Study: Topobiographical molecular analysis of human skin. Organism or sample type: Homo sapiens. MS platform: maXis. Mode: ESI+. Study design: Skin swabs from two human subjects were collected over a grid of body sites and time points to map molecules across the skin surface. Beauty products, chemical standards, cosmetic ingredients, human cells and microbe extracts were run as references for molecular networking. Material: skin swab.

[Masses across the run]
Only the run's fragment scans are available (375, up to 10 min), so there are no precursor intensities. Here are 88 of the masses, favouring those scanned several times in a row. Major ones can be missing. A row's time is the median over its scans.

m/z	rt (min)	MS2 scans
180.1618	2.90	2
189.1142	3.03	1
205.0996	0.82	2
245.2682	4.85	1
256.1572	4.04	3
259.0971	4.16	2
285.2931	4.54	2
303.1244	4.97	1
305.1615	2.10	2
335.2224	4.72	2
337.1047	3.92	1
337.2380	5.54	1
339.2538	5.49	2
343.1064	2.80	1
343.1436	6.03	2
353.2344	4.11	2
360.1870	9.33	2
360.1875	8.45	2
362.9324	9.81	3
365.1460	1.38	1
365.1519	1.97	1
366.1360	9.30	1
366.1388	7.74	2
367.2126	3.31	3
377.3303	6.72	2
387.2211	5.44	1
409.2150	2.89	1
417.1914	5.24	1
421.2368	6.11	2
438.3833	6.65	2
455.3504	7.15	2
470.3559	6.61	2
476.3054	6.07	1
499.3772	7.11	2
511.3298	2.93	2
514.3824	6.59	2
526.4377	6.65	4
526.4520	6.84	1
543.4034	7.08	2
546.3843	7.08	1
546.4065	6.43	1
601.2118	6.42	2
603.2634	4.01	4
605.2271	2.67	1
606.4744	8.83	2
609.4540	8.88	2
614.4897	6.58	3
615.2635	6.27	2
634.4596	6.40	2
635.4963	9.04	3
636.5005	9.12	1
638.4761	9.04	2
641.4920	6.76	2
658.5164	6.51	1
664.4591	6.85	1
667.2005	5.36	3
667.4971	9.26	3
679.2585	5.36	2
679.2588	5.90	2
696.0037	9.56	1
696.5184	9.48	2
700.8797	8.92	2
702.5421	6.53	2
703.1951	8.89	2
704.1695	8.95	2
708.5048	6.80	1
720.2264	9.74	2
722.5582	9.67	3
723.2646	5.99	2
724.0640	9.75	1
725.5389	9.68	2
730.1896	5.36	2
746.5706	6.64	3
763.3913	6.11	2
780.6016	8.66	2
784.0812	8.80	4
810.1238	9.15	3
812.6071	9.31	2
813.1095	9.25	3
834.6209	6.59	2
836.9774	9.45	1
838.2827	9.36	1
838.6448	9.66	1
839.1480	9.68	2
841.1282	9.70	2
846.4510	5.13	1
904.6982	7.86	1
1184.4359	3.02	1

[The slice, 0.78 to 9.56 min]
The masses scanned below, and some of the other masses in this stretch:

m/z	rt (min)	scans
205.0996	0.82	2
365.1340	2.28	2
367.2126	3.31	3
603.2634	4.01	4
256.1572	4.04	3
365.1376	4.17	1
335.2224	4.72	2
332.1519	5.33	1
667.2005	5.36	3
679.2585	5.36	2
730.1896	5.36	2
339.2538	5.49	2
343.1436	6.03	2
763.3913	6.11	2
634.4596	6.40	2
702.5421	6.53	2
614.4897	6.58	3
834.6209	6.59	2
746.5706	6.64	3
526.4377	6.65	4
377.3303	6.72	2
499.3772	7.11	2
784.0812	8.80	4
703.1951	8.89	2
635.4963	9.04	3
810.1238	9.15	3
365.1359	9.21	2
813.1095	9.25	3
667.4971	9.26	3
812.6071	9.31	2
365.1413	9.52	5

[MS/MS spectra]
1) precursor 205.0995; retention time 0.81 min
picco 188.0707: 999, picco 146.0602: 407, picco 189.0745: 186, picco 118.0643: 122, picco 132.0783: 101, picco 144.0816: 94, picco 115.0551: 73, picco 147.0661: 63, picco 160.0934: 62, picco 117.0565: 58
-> [M+H]+ of C11H12N2O2, probably Tryptophan, NC(Cc1c[nH]c2ccccc12)C(=O)O.
Candidates for C11H12N2O2 [M+H]+, with the chance of each: 0.82 Tryptophan, NC(Cc1c[nH]c2ccccc12)C(=O)O; 0.18 other
Peak assignments: m/z 188.0707 C11H10NO2+ (loss of NH3); m/z 146.0602 C9H8NO+ (loss of C2H5NO); m/z 144.0816 C10H10N+ (loss of CH3NO2); m/z 132.0783 C9H10N+ (loss of C2H3NO2); m/z 118.0643 C8H8N+ (loss of C3H5NO2); m/z 115.0551 C9H7+ (loss of C2H6N2O2)

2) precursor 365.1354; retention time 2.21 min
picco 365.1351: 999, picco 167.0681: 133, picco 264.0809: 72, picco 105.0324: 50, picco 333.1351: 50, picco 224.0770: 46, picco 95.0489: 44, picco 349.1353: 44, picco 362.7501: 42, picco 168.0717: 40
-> The ion is C20H22NaO5+. Another ion of the same compound would help confirm this.

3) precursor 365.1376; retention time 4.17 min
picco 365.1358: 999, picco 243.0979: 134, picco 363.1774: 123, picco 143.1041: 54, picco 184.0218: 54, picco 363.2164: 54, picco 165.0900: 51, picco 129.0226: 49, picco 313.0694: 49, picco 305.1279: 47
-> The ion is C20H22NaO5+. Another ion of the same compound would help confirm this.

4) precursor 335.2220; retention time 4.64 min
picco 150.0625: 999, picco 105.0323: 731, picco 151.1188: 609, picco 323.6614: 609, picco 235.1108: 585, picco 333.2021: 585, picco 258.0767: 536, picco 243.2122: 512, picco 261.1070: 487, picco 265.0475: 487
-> Tentative composition C20H31O4+. This scan alone may not settle the call. Much of the strong signal is not assigned to this ion.

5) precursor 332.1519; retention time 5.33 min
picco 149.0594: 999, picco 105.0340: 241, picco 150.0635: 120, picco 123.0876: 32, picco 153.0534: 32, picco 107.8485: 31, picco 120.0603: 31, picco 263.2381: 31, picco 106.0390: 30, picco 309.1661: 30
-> [M+NH4]+ of C18H18O5, probably Diethylene glycol dibenzoate, O=C(OCCOCCOC(=O)c1ccccc1)c1ccccc1. This scan alone may not settle the call.
Candidates for C18H18O5 [M+NH4]+, with the chance of each: 0.72 Diethylene glycol dibenzoate, O=C(OCCOCCOC(=O)c1ccccc1)c1ccccc1; 0.28 other
Peak assignments: m/z 149.0594 C9H9O2+ (loss of C9H13NO3); m/z 105.0340 C7H5O+ benzoyl

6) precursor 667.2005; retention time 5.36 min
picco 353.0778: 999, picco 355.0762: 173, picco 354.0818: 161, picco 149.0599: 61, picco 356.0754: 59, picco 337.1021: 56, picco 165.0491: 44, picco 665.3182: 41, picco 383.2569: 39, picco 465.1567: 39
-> Elutes with scan 5, and the two masses fit one molecule, C18H18O5, as [M+NH4]+ there and [2M+K]+ here. Without that clue: Tentative composition C32H36NaO14+. This scan alone may not settle the call.
Peak assignments: m/z 149.0599 C9H9O2+

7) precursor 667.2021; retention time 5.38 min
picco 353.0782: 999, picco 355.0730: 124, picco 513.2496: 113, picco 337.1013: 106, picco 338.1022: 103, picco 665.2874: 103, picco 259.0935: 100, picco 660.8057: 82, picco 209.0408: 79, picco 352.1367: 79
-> Comes out with scan 5, and the two masses fit one molecule, C18H18O5, as [M+NH4]+ there and [2M+K]+ here. Going by this scan only: Tentative composition C32H36NaO14+. This scan alone may not settle the call.
Peak assignments: m/z 209.0408 C8H10NaO5+

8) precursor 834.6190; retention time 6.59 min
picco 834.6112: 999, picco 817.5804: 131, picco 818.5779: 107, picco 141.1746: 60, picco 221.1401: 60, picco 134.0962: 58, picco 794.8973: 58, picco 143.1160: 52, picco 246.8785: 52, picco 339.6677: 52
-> Tentative composition C41H88NO15+. This scan alone may not settle the call.

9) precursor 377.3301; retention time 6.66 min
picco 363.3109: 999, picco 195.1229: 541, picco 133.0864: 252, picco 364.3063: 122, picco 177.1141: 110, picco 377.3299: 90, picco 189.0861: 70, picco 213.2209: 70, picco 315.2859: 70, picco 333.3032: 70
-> Tentative composition C21H45O5+.
Candidates for C21H44O5 [M+H]+, with the chance of each: 0.10 2-[2-[2-(2-tridecoxyethoxy)ethoxy]ethoxy]ethanol, CCCCCCCCCCCCCOCCOCCOCCOCCO; 0.90 other
Peak assignments: m/z 363.3109 C20H43O5+ (loss of CH2); m/z 315.2859 C19H39O3+ (loss of C2H6O2); m/z 213.2209 C14H29O+ (loss of C7H16O4); m/z 195.1229 C8H19O5+ (loss of C13H26)

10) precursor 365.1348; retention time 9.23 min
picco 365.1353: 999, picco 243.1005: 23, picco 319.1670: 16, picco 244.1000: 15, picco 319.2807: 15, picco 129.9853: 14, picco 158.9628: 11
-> Tentative composition C20H22NaO5+. This scan alone may not settle the call.

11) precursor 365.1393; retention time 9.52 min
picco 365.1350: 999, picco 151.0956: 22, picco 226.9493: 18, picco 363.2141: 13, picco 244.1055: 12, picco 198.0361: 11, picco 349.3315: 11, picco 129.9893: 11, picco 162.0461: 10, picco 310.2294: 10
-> Tentative composition C20H22NaO5+. This scan alone may not settle the call.

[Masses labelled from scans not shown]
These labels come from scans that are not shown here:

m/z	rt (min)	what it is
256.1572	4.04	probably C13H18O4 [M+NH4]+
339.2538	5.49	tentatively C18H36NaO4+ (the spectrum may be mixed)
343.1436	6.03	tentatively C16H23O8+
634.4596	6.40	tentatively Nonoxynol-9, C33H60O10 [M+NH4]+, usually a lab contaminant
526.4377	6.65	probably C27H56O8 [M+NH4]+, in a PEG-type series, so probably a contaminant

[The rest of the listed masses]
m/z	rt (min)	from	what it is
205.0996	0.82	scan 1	likely Tryptophan, C11H12N2O2 [M+H]+
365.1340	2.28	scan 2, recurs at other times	probably C20H22NaO5+ (perhaps background, or a peak's tail)
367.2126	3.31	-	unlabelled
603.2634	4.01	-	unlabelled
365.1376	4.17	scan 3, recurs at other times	probably C20H22NaO5+ (perhaps background, or a peak's tail)
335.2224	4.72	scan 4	tentatively C20H31O4+ (the spectrum may be mixed)
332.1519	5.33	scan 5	likely Diethylene glycol dibenzoate, C18H18O5 [M+NH4]+, usually a lab contaminant
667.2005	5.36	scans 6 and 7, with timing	tentatively C32H36NaO14+, though it may just be [2M+K]+ of the molecule that gives 332.1519 (likely Diethylene glycol dibenzoate), usually a lab contaminant
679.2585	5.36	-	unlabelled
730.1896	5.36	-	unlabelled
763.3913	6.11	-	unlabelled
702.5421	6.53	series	probably an ethoxylated polymer, in a series with steps of C2H4O
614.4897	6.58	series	probably an ethoxylated polymer, in a series with steps of C2H4O
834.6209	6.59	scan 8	tentatively C41H88NO15+, in a PEG-type series, so probably a contaminant
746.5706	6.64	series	probably an ethoxylated polymer, in a series with steps of C2H4O
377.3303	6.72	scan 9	tentatively C21H45O5+
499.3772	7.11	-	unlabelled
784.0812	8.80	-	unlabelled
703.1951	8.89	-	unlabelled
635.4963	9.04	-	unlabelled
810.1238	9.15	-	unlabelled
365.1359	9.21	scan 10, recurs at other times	tentatively C20H22NaO5+ (perhaps background, or a peak's tail)
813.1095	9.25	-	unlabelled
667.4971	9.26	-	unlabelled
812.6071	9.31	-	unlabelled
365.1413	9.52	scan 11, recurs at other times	tentatively C20H22NaO5+ (perhaps background, or a peak's tail)